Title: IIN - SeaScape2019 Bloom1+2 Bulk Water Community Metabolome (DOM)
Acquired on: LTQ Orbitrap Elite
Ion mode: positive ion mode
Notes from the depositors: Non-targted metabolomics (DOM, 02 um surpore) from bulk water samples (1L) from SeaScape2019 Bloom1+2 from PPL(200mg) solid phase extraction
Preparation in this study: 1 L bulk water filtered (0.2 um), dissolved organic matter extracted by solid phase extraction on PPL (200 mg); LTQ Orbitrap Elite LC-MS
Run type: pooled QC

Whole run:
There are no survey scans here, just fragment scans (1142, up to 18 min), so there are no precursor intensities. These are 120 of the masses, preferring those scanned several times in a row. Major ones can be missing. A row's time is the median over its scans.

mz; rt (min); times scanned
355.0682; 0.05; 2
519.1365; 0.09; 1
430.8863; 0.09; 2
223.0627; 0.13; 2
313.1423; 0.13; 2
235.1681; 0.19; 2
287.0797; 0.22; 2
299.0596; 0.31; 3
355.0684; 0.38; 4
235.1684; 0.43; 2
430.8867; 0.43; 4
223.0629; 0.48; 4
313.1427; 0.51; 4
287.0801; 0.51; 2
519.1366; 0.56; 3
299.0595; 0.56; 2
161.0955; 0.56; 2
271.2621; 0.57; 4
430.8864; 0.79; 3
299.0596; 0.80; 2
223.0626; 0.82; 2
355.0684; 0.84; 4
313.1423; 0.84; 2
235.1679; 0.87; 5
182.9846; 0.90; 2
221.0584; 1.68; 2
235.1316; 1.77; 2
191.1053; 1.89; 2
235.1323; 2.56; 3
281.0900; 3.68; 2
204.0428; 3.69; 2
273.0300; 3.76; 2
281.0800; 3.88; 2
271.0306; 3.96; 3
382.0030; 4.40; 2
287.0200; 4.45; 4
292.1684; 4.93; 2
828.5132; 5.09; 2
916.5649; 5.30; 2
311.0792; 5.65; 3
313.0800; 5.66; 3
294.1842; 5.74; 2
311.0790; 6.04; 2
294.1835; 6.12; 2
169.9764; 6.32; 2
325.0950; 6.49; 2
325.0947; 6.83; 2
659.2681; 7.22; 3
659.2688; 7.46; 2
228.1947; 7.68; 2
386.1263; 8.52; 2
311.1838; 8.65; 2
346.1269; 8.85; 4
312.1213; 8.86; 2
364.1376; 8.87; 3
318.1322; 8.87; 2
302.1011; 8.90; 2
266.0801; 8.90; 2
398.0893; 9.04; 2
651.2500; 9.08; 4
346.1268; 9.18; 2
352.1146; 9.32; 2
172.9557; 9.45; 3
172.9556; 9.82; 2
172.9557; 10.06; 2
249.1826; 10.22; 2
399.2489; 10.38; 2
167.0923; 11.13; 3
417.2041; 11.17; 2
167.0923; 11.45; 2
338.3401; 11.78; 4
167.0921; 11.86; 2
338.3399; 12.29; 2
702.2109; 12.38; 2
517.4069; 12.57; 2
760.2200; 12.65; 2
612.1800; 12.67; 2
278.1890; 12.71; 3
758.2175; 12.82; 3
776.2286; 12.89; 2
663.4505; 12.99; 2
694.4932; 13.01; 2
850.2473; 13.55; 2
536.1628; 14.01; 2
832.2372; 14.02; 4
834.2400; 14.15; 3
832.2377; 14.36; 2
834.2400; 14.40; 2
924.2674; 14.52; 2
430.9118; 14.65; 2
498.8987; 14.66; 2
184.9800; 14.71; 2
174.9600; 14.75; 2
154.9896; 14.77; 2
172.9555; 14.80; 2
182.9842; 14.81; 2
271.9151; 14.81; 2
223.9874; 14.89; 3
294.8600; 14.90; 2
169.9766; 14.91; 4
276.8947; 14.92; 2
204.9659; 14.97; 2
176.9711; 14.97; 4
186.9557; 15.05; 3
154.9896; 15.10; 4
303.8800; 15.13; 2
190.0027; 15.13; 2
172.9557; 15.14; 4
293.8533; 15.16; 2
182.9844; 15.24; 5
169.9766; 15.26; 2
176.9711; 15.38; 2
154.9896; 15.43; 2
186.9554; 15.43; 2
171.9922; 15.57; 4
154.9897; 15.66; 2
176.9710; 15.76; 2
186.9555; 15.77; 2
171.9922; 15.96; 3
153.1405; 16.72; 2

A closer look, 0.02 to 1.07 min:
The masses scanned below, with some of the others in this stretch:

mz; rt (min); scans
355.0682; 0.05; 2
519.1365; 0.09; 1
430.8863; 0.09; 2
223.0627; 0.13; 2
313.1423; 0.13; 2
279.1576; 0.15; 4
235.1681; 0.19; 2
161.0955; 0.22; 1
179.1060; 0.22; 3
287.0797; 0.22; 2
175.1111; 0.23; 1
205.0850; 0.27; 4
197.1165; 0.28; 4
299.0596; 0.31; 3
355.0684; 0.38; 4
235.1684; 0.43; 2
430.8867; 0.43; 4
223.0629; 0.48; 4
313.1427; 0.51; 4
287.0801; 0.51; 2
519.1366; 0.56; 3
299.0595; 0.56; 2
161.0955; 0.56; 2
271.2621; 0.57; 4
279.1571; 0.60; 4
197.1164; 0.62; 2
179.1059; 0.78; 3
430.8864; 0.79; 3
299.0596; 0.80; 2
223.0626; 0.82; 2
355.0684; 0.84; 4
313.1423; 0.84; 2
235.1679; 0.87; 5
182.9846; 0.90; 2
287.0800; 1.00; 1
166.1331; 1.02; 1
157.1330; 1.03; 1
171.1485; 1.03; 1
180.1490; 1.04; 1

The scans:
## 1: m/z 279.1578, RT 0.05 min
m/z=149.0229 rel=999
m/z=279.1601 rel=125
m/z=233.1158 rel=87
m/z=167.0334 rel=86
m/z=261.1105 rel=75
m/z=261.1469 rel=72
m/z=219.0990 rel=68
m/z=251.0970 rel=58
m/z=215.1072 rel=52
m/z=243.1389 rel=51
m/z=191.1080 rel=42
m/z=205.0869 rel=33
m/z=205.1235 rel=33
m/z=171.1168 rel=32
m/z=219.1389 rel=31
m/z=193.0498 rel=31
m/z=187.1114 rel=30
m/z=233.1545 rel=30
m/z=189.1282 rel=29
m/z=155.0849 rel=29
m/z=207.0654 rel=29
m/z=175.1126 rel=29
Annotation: Likely formula C16H22O4 ([M+H]+, ion C16H23O4+). Estimated probability 0.98.
Fragment ions:
- 279.1601 C16H23O4+ precursor
- 261.1469 C16H21O3+ loss of H2O
- 233.1158 C14H17O3+ loss of C2H6O
- 167.0334 C8H7O4+ loss of C8H16
- 149.0229 C8H5O3+ loss of C8H18O
Chance of each structure for C16H22O4 [M+H]+:
- 10% Dibutyl phthalate, CCCCOC(=O)c1ccccc1C(=O)OCCCC
- 4% MEHP, CCCCC(CC)COC(=O)c1ccccc1C(=O)O
- 4% Diisobutyl phthalate, CC(C)COC(=O)c1ccccc1C(=O)OCC(C)C
- 82% something else

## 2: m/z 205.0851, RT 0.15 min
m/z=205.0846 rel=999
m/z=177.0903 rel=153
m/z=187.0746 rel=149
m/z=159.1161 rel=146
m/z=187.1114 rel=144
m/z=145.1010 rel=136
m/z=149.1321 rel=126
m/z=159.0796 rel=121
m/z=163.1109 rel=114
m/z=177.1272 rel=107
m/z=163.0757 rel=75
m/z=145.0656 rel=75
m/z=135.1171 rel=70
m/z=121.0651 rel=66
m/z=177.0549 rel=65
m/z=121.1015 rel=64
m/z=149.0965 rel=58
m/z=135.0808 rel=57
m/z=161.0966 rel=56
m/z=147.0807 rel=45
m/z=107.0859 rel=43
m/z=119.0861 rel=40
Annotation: Ion formula C12H13O3+; adduct and structure open. Estimated probability 0.99.
Fragment ions:
- 205.0846 C12H13O3+ precursor
- 187.0746 C12H11O2+ loss of H2O
- 177.0903 C11H13O2+ loss of CO
- 177.0549 C10H9O3+ loss of C2H4
- 163.0757 C10H11O2+ loss of C2H2O
- 159.0796 C11H11O+ loss of CH2O2
- 149.0965 C10H13O+ loss of C2O2
- 147.0807 C10H11O+ loss of C2H2O2
- 135.0808 C9H11O+ loss of C3H2O2
- 121.1015 C9H13+ loss of C3O3
- 121.0651 C8H9O+ loss of C4H4O2
- 119.0861 C9H11+ loss of C3H2O3
- 107.0859 C8H11+ loss of C4H2O3

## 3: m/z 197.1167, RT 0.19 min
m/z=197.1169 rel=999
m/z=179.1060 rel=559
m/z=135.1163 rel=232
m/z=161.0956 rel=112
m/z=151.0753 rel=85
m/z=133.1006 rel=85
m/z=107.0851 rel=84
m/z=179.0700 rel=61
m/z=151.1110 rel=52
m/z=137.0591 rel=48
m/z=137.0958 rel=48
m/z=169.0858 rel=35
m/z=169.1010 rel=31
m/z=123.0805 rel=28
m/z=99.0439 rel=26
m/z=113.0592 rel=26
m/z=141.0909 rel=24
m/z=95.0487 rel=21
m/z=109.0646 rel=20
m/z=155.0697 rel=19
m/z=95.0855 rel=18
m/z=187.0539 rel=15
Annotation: Formula C11H16O3, ion [M+H]+. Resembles Loliolide (C1(C)(C)CC(O)CC2(C)OC(=O)C=C12) but not peak for peak; possibly an isomer. Belongs to Organoheterocyclic compounds / Benzofurans.
Fragment ions:
- 197.1169 C11H17O3+ precursor
- 179.1060 C11H15O2+ loss of H2O
- 161.0956 C11H13O+ loss of 2 H2O
- 151.1110 C10H15O+ loss of CH2O2
- 151.0753 C9H11O2+ loss of C2H6O
- 137.0958 C9H13O+ loss of C2H4O2
- 137.0591 C8H9O2+ loss of C3H8O
- 135.1163 C10H15+ loss of CH2O3
- 133.1006 C10H13+ loss of CH2O2 + H2O
- 123.0805 C8H11O+ loss of C3H6O2
- 113.0592 C6H9O2+ loss of C5H8O
- 109.0646 C7H9O+ loss of C4H8O2
- 107.0851 C8H11+ loss of C3H6O3
- 99.0439 C5H7O2+ loss of C6H10O
- 95.0855 C7H11+ loss of C4H6O3
- 95.0487 C6H7O+ loss of C5H10O2

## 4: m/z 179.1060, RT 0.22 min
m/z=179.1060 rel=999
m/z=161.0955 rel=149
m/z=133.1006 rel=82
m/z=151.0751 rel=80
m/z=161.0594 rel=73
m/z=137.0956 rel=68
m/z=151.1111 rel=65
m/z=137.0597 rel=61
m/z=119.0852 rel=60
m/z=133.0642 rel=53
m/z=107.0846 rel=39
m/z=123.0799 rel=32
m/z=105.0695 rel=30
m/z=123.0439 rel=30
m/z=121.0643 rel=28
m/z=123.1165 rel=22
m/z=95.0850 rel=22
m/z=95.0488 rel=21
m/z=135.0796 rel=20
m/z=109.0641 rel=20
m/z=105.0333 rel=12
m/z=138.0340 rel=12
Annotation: Ion formula C11H15O2+; adduct and structure open. Estimated probability 1.00.
Fragment ions:
- 179.1060 C11H15O2+ precursor
- 161.0955 C11H13O+ loss of H2O
- 151.1111 C10H15O+ loss of CO
- 151.0751 C9H11O2+ loss of C2H4
- 137.0956 C9H13O+ loss of C2H2O
- 137.0597 C8H9O2+ loss of C3H6
- 135.0796 C9H11O+ loss of C2H4O
- 133.1006 C10H13+ loss of CH2O2
- 133.0642 C9H9O+ loss of C2H6O
- 123.1165 C9H15+ loss of C2O2
- 123.0799 C8H11O+ loss of C3H4O
- 123.0439 C7H7O2+ loss of C4H8
- 121.0643 C8H9O+ loss of C3H6O
- 119.0852 C9H11+ loss of C2H4O2
- 109.0641 C7H9O+ loss of C4H6O
- 107.0846 C8H11+ loss of C3H4O2
- 105.0695 C8H9+ loss of C3H6O2
- 105.0333 C7H5O+ loss of C4H10O
- 95.0850 C7H11+ loss of C4H4O2
- 95.0488 C6H7O+ loss of C5H8O

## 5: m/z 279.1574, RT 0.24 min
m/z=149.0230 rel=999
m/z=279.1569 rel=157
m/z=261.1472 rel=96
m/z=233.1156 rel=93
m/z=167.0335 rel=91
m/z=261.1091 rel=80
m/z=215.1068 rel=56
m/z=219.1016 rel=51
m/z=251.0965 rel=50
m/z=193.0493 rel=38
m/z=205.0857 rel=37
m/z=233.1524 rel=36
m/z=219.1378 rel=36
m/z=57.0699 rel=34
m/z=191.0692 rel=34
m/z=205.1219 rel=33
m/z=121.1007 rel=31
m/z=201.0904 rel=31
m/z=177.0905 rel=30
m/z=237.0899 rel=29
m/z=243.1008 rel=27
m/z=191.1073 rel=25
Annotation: Likely formula C16H22O4 ([M+H]+, ion C16H23O4+). Estimated probability 0.96. Likely class: Benzene and substituted derivatives.
Fragment ions:
- 279.1569 C16H23O4+ precursor
- 261.1472 C16H21O3+ loss of H2O
- 233.1156 C14H17O3+ loss of C2H6O
- 219.1016 C13H15O3+ loss of C3H8O
- 215.1068 C14H15O2+
- 167.0335 C8H7O4+ loss of C8H16
- 149.0230 C8H5O3+ loss of C8H18O
Chance of each structure for C16H22O4 [M+H]+:
- 10% Dibutyl phthalate, CCCCOC(=O)c1ccccc1C(=O)OCCCC
- 4% MEHP, CCCCC(CC)COC(=O)c1ccccc1C(=O)O
- 4% Diisobutyl phthalate, CC(C)COC(=O)c1ccccc1C(=O)OCC(C)C
- 82% something else

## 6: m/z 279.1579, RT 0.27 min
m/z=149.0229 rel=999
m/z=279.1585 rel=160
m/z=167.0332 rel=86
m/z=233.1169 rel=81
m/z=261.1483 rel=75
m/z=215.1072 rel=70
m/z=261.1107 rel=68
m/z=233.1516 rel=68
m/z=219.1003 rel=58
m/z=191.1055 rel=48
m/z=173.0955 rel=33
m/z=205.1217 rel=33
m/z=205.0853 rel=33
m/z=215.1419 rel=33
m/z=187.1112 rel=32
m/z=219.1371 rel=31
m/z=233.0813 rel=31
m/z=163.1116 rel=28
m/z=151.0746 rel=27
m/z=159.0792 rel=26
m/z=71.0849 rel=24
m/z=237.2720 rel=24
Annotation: Ion formula C16H23O4+; adduct and structure open. Estimated probability 1.00.
Fragment ions:
- 279.1585 C16H23O4+ precursor
- 261.1483 C16H21O3+ loss of H2O
- 233.1169 C14H17O3+ loss of C2H6O
- 219.1003 C13H15O3+ loss of C3H8O
- 191.1055 C12H15O2+ loss of C4H8O2
- 167.0332 C8H7O4+ loss of C8H16
- 149.0229 C8H5O3+ loss of C8H18O

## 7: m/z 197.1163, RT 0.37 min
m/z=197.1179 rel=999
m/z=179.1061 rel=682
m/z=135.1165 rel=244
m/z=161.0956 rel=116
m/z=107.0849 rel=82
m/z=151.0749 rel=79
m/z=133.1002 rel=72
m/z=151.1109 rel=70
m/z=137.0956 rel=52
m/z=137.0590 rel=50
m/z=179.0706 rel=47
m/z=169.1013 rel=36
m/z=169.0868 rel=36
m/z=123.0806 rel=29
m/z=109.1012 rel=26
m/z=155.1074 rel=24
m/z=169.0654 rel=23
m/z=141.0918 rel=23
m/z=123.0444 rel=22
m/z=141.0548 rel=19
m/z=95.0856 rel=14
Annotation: [M+H]+ of C11H16O3. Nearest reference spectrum Loliolide, CC1(C)CC(O)CC2(C)OC(=O)C=C12; the fit is partial, so an isomer is as likely. (Organoheterocyclic compounds / Benzofurans).
Fragment ions:
- 197.1179 C11H17O3+ precursor
- 179.1061 C11H15O2+ loss of H2O
- 161.0956 C11H13O+ loss of 2 H2O
- 151.1109 C10H15O+ loss of CH2O2
- 151.0749 C9H11O2+ loss of C2H6O
- 137.0956 C9H13O+ loss of C2H4O2
- 137.0590 C8H9O2+ loss of C3H8O
- 135.1165 C10H15+ loss of CH2O3
- 133.1002 C10H13+ loss of CH2O2 + H2O
- 123.0806 C8H11O+ loss of C3H6O2
- 123.0444 C7H7O2+ loss of C4H10O
- 109.1012 C8H13+ loss of C3H4O3
- 107.0849 C8H11+ loss of C3H6O3
- 95.0856 C7H11+ loss of C4H6O3

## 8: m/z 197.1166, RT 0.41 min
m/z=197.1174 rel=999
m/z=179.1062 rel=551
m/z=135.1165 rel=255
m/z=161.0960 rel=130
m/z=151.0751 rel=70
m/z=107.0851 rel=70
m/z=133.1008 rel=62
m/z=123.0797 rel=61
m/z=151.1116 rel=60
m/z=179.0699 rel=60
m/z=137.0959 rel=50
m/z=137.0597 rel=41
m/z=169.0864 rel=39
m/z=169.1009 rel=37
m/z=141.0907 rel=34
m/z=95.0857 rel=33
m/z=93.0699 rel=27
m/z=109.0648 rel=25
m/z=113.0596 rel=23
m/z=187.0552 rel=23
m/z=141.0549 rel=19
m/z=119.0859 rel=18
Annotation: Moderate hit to Loliolide, C1(=O)C=C2C(C)(C)CC(O)CC2(C)O1; C11H16O3 as [M+H]+. The formula is firmer than the structure. (Organoheterocyclic compounds / Benzofurans).
Fragment ions:
- 197.1174 C11H17O3+ precursor
- 179.1062 C11H15O2+ loss of H2O
- 161.0960 C11H13O+ loss of 2 H2O
- 151.1116 C10H15O+ loss of CH2O2
- 151.0751 C9H11O2+ loss of C2H6O
- 137.0959 C9H13O+ loss of C2H4O2
- 137.0597 C8H9O2+ loss of C3H8O
- 135.1165 C10H15+ loss of CH2O3
- 133.1008 C10H13+ loss of CH2O2 + H2O
- 123.0797 C8H11O+ loss of C3H6O2
- 119.0859 C9H11+ loss of C2H6O3
- 113.0596 C6H9O2+ loss of C5H8O
- 109.0648 C7H9O+ loss of C4H8O2
- 107.0851 C8H11+ loss of C3H6O3
- 95.0857 C7H11+ loss of C4H6O3
- 93.0699 C7H9+ loss of C4H8O3

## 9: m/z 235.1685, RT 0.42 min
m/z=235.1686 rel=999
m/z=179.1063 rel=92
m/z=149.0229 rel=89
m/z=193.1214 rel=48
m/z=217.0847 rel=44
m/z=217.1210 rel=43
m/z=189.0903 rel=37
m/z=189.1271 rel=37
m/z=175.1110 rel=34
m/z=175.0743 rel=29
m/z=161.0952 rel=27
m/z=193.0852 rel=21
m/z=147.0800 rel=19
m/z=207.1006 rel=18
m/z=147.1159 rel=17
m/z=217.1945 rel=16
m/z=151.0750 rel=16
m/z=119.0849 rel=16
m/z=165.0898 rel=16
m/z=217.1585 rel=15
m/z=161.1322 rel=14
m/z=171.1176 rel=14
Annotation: Ion formula C15H23O2+; adduct and structure open. Estimated probability 0.96.
Fragment ions:
- 235.1686 C15H23O2+ precursor
- 217.1585 C15H21O+ loss of H2O
- 193.1214 C12H17O2+ loss of C3H6
- 189.1271 C13H17O+ loss of C2H6O
- 179.1063 C11H15O2+ loss of C4H8
- 175.1110 C12H15O+ loss of C3H8O
- 165.0898 C10H13O2+ loss of C5H10
- 161.1322 C12H17+ loss of C3H6O2
- 161.0952 C11H13O+ loss of C4H10O
- 151.0750 C9H11O2+ loss of C6H12
- 147.1159 C11H15+ loss of C4H8O2
- 147.0800 C10H11O+ loss of C5H12O
- 119.0849 C9H11+ loss of C6H12O2
Chance of each structure for C15H22O2 [M+H]+:
- 12% Petasol, C=C(C)C1CC2(C)C(=CC1=O)CCC(O)C2C
- 3% Acremeremophilane G, C=C(C)C1CC2(C)C(=CC1=O)CC(O)CC2C
- 85% something else

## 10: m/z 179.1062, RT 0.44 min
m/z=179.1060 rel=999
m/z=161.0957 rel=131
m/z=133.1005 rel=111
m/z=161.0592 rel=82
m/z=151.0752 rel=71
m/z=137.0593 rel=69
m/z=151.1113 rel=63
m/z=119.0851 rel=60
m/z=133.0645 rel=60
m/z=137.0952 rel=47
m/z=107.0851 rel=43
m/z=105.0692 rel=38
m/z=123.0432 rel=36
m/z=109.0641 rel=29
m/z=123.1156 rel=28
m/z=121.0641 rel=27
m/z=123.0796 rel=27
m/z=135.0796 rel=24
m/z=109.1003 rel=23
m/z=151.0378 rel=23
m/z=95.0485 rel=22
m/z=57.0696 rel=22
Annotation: Ion formula C11H15O2+; adduct and structure open. Estimated probability 1.00.
Fragment ions:
- 179.1060 C11H15O2+ precursor
- 161.0957 C11H13O+ loss of H2O
- 151.1113 C10H15O+ loss of CO
- 151.0752 C9H11O2+ loss of C2H4
- 137.0952 C9H13O+ loss of C2H2O
- 137.0593 C8H9O2+ loss of C3H6
- 135.0796 C9H11O+ loss of C2H4O
- 133.1005 C10H13+ loss of CH2O2
- 133.0645 C9H9O+ loss of C2H6O
- 123.1156 C9H15+ loss of C2O2
- 123.0796 C8H11O+ loss of C3H4O
- 123.0432 C7H7O2+ loss of C4H8
- 121.0641 C8H9O+ loss of C3H6O
- 119.0851 C9H11+ loss of C2H4O2
- 109.1003 C8H13+ loss of C3H2O2
- 109.0641 C7H9O+ loss of C4H6O
- 107.0851 C8H11+ loss of C3H4O2
- 105.0692 C8H9+ loss of C3H6O2
- 95.0485 C6H7O+ loss of C5H8O
- 57.0696 C4H9+ loss of C7H6O2

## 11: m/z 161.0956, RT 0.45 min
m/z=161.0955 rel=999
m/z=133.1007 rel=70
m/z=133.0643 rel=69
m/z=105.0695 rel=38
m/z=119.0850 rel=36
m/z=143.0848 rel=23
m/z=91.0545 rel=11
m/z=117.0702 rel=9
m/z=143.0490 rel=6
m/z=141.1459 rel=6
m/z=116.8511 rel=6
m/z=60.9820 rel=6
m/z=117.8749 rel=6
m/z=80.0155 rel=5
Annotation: Ion formula C11H13O+; adduct and structure open. May be an in-source fragment. Estimated probability 1.00.
Fragment ions:
- 161.0955 C11H13O+ precursor
- 143.0848 C11H11+ loss of H2O
- 133.1007 C10H13+ loss of CO
- 133.0643 C9H9O+ loss of C2H4
- 119.0850 C9H11+ loss of C2H2O
- 117.0702 C9H9+ loss of C2H4O
- 105.0695 C8H9+ loss of C3H4O
- 91.0545 C7H7+ loss of C4H6O

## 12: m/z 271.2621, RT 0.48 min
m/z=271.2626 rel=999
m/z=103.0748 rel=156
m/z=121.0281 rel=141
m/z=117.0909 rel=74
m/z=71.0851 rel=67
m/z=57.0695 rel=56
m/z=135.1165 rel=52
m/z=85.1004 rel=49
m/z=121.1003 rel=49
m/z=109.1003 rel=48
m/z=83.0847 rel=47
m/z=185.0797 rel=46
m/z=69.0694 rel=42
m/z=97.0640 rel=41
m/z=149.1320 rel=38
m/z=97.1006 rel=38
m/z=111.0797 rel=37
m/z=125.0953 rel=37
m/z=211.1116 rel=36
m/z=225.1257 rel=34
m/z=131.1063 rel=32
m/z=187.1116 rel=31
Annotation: Likely formula C17H34O2 ([M+H]+, ion C17H35O2+). Estimated probability 0.96.
Fragment ions:
- 271.2626 C17H35O2+ precursor
- 149.1320 C11H17+
- 135.1165 C10H15+
- 131.1063 C7H15O2+ loss of C10H20
- 125.0953 C8H13O+
- 121.1003 C9H13+
- 117.0909 C6H13O2+ loss of C11H22
- 111.0797 C7H11O+
- 109.1003 C8H13+
- 103.0748 C5H11O2+ loss of C12H24
- 97.1006 C7H13+ loss of C10H22O2
- 97.0640 C6H9O+
- 85.1004 C6H13+ loss of C11H22O2
- 83.0847 C6H11+ loss of C11H24O2
- 71.0851 C5H11+
- 69.0694 C5H9+
- 57.0695 C4H9+

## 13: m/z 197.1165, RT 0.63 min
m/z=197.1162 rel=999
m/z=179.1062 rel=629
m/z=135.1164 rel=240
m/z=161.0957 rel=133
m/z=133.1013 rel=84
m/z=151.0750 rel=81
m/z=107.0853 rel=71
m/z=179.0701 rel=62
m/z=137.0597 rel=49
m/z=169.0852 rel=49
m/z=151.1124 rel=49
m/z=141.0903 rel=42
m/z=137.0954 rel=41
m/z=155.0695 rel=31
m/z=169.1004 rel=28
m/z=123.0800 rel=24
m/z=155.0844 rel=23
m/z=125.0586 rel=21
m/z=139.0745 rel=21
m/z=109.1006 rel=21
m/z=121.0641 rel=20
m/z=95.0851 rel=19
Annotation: Formula C11H16O3, ion [M+H]+. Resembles Loliolide (CC1(C)CC(O)CC2(C)OC(=O)C=C12) but not peak for peak; possibly an isomer.
Fragment ions:
- 197.1162 C11H17O3+ precursor
- 179.1062 C11H15O2+ loss of H2O
- 161.0957 C11H13O+ loss of 2 H2O
- 151.0750 C9H11O2+ loss of C2H6O
- 137.0954 C9H13O+ loss of C2H4O2
- 137.0597 C8H9O2+ loss of C3H8O
- 135.1164 C10H15+ loss of CH2O3
- 133.1013 C10H13+ loss of CH2O2 + H2O
- 123.0800 C8H11O+ loss of C3H6O2
- 121.0641 C8H9O+ loss of C3H8O2
- 109.1006 C8H13+ loss of C3H4O3
- 107.0853 C8H11+ loss of C3H6O3
- 95.0851 C7H11+ loss of C4H6O3

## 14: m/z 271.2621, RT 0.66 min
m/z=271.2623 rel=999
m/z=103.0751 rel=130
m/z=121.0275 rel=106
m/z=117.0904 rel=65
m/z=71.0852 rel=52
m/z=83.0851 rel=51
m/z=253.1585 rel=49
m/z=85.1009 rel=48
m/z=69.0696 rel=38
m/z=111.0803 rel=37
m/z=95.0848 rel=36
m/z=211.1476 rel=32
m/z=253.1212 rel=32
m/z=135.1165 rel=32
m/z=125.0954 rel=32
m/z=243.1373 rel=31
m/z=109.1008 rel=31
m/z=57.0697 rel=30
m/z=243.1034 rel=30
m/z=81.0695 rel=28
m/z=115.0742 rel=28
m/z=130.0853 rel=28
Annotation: Likely formula C17H34O2 ([M+H]+, ion C17H35O2+). Estimated probability 0.95.
Fragment ions:
- 271.2623 C17H35O2+ precursor
- 135.1165 C10H15+
- 125.0954 C8H13O+
- 117.0904 C6H13O2+ loss of C11H22
- 115.0742 C6H11O2+ loss of C11H24
- 111.0803 C7H11O+
- 109.1008 C8H13+
- 103.0751 C5H11O2+ loss of C12H24
- 95.0848 C7H11+
- 85.1009 C6H13+ loss of C11H22O2
- 83.0851 C6H11+ loss of C11H24O2
- 81.0695 C6H9+
- 71.0852 C5H11+
- 69.0696 C5H9+
- 57.0697 C4H9+

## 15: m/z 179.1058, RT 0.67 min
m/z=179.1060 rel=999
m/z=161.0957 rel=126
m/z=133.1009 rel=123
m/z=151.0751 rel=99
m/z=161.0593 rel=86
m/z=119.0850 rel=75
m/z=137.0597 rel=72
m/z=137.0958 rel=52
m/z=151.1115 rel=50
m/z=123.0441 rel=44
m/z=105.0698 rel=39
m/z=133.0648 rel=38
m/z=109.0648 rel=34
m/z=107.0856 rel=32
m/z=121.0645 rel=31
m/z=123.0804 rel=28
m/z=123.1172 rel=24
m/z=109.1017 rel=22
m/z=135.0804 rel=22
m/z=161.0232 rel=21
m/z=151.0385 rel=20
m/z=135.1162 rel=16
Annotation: Ion formula C11H15O2+; adduct and structure open. Estimated probability 1.00.
Fragment ions:
- 179.1060 C11H15O2+ precursor
- 161.0957 C11H13O+ loss of H2O
- 151.1115 C10H15O+ loss of CO
- 151.0751 C9H11O2+ loss of C2H4
- 137.0958 C9H13O+ loss of C2H2O
- 137.0597 C8H9O2+ loss of C3H6
- 135.1162 C10H15+ loss of CO2
- 135.0804 C9H11O+ loss of C2H4O
- 133.1009 C10H13+ loss of CH2O2
- 133.0648 C9H9O+ loss of C2H6O
- 123.1172 C9H15+ loss of C2O2
- 123.0804 C8H11O+ loss of C3H4O
- 123.0441 C7H7O2+ loss of C4H8
- 121.0645 C8H9O+ loss of C3H6O
- 119.0850 C9H11+ loss of C2H4O2
- 109.1017 C8H13+ loss of C3H2O2
- 109.0648 C7H9O+ loss of C4H6O
- 107.0856 C8H11+ loss of C3H4O2
- 105.0698 C8H9+ loss of C3H6O2

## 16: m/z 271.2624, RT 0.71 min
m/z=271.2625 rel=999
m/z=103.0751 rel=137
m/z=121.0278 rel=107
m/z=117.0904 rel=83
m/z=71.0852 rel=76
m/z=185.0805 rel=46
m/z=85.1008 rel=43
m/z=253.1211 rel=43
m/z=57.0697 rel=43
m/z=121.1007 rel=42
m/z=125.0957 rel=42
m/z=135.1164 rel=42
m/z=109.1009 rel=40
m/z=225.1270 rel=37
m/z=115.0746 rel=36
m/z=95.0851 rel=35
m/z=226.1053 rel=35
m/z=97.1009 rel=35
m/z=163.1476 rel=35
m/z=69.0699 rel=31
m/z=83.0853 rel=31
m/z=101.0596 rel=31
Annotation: Likely formula C17H34O2 ([M+H]+, ion C17H35O2+). Estimated probability 0.96.
Fragment ions:
- 271.2625 C17H35O2+ precursor
- 135.1164 C10H15+
- 125.0957 C8H13O+
- 121.1007 C9H13+
- 117.0904 C6H13O2+ loss of C11H22
- 115.0746 C6H11O2+ loss of C11H24
- 109.1009 C8H13+
- 103.0751 C5H11O2+ loss of C12H24
- 101.0596 C5H9O2+ loss of C12H26
- 97.1009 C7H13+ loss of C10H22O2
- 95.0851 C7H11+
- 85.1008 C6H13+ loss of C11H22O2
- 83.0853 C6H11+ loss of C11H24O2
- 71.0852 C5H11+
- 69.0699 C5H9+
- 57.0697 C4H9+

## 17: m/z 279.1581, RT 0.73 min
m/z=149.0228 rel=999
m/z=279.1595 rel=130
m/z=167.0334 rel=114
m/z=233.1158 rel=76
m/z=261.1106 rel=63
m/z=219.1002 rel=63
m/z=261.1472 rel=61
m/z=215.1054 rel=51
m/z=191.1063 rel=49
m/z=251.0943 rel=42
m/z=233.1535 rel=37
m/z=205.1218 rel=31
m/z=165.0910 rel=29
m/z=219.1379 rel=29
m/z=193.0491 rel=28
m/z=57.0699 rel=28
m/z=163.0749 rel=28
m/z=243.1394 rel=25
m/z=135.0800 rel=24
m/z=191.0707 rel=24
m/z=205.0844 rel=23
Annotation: Ion formula C16H23O4+; adduct and structure open. Estimated probability 1.00. Likely class: Benzene and substituted derivatives.
Fragment ions:
- 279.1595 C16H23O4+ precursor
- 261.1472 C16H21O3+ loss of H2O
- 233.1158 C14H17O3+ loss of C2H6O
- 219.1002 C13H15O3+ loss of C3H8O
- 215.1054 C14H15O2+
- 191.1063 C12H15O2+ loss of C4H8O2
- 167.0334 C8H7O4+ loss of C8H16
- 149.0228 C8H5O3+ loss of C8H18O

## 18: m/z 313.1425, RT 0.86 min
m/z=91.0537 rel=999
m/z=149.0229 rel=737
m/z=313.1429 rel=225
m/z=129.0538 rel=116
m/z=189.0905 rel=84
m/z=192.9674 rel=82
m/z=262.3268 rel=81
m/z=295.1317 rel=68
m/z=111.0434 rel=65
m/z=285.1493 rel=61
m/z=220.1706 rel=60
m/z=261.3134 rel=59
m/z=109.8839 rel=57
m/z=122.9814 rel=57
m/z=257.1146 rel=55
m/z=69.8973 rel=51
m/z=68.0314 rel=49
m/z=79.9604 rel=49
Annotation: [M+H]+ of C19H20O4; probably Benzyl butyl phthalate, CCCCOC(=O)c1ccccc1C(=O)OCc1ccccc1 or a near isomer. Estimated probability 0.84. Likely class: Benzene and substituted derivatives.
Fragment ions:
- 313.1429 C19H21O4+ precursor
- 295.1317 C19H19O3+ loss of H2O
- 189.0905 C12H13O2+ loss of C7H8O2
- 149.0229 C8H5O3+ loss of C11H16O
- 129.0538 C6H9O3+ loss of C13H12O
- 111.0434 C6H7O2+
- 91.0537 C7H7+

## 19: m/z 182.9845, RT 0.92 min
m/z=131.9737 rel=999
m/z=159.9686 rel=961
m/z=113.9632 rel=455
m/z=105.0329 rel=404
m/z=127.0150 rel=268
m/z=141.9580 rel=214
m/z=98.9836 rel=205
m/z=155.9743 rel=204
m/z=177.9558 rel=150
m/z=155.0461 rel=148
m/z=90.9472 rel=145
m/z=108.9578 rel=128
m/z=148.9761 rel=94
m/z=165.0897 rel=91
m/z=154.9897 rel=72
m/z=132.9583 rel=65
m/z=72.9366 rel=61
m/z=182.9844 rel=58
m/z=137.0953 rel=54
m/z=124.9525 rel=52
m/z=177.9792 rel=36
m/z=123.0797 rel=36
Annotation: Likely inorganic or metal-containing ion. Estimated probability 0.80.

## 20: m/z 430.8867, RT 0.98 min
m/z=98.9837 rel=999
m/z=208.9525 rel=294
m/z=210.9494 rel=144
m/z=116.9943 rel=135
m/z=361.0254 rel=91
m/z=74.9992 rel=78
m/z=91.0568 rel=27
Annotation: Likely inorganic or metal-containing ion. Estimated probability 0.80.

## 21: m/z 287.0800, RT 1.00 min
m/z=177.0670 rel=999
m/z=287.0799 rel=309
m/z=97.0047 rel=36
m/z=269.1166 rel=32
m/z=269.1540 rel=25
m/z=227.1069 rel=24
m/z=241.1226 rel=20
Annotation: Candidate ion formulas, none certain: C9H21O6P2+, score 0.10.

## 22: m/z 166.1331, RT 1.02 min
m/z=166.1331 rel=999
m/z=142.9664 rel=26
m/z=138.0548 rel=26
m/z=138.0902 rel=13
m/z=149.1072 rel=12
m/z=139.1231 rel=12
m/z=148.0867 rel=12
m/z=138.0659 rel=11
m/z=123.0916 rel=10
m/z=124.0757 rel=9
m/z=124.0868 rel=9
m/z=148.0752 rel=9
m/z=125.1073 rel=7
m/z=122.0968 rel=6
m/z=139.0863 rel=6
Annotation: Mass differences fit NH3 to 149.1072, HCN to 139.1231, C3H6 to 124.0868. Fragments with one fitting formula: 149.1072 C9H13N2+, 125.1073 C7H13N2+, 124.0868 C6H10N3+, 123.0916 C7H11N2+.

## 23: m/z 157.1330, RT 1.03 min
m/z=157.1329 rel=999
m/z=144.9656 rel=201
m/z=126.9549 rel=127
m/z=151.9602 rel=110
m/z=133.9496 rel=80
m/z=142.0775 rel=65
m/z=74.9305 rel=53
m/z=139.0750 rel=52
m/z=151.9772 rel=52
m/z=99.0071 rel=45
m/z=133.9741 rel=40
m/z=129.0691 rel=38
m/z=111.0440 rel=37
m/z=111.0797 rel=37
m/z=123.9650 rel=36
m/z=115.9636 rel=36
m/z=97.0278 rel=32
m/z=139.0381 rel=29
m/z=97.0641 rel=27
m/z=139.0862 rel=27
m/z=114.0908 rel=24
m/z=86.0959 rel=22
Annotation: Fragments with one fitting formula: 114.0908 C6H12NO+, 111.0797 C7H11O+, 97.0641 C6H9O+, 86.0959 C5H12N+.

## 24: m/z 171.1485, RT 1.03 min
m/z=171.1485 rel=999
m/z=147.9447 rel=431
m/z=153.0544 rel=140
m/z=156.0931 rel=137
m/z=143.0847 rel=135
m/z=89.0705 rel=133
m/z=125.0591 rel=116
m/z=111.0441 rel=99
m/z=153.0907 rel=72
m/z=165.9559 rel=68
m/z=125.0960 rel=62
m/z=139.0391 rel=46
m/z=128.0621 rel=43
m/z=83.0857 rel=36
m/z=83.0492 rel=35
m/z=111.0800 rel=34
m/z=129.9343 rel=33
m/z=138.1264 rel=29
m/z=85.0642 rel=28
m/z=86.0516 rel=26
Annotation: Tentative composition C9H19N2O+. This spectrum alone may not be enough to confirm it.

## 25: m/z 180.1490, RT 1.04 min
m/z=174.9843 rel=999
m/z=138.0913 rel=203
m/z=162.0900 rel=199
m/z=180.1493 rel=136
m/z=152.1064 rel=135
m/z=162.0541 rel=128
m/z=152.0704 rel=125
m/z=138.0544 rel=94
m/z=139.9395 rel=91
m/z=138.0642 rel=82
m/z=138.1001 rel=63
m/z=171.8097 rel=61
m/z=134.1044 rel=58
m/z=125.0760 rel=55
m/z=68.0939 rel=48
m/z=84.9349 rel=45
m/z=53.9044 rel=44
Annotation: Unknown.

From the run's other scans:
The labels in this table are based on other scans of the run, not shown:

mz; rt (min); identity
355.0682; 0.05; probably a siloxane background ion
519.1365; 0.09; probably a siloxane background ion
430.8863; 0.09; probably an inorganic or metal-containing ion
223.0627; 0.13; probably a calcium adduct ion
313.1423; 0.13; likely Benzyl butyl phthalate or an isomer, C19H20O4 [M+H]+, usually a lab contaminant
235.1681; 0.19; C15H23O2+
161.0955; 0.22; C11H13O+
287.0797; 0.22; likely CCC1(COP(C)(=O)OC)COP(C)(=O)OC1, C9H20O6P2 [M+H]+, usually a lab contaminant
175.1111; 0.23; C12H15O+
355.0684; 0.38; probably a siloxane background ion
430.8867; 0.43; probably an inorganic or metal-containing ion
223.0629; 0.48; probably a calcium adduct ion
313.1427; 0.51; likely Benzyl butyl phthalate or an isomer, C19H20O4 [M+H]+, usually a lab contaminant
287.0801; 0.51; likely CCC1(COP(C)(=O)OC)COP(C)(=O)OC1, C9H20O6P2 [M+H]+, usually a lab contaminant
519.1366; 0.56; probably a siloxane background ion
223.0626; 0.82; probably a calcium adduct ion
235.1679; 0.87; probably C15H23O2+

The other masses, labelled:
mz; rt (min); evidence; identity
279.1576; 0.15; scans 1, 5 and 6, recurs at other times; probably C16H22O4 [M+H]+ (perhaps background, or a peak's tail)
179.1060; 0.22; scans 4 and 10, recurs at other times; C11H15O2+ (perhaps background, or a peak's tail)
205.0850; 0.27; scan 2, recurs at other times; C12H13O3+ (perhaps background, or a peak's tail)
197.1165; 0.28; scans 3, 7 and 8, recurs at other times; tentatively Loliolide or an isomer, C11H16O3 [M+H]+ (perhaps background, or a peak's tail)
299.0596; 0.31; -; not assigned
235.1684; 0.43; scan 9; C15H23O2+
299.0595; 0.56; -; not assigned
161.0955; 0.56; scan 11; C11H13O+
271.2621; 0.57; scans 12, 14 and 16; probably C17H34O2 [M+H]+
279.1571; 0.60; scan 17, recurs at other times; C16H23O4+ (perhaps background, or a peak's tail)
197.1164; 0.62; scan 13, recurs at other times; tentatively Loliolide or an isomer, C11H16O3 [M+H]+ (perhaps background, or a peak's tail)
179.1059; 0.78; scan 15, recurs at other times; C11H15O2+ (perhaps background, or a peak's tail)
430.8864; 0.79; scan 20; probably an inorganic or metal-containing ion
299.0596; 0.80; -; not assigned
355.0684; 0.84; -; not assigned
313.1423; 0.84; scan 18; likely Benzyl butyl phthalate or an isomer, C19H20O4 [M+H]+, usually a lab contaminant
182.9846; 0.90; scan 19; probably an inorganic or metal-containing ion
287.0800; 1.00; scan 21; not assigned
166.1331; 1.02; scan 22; not assigned
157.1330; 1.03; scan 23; not assigned
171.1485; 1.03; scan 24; tentatively C9H19N2O+
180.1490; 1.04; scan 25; not assigned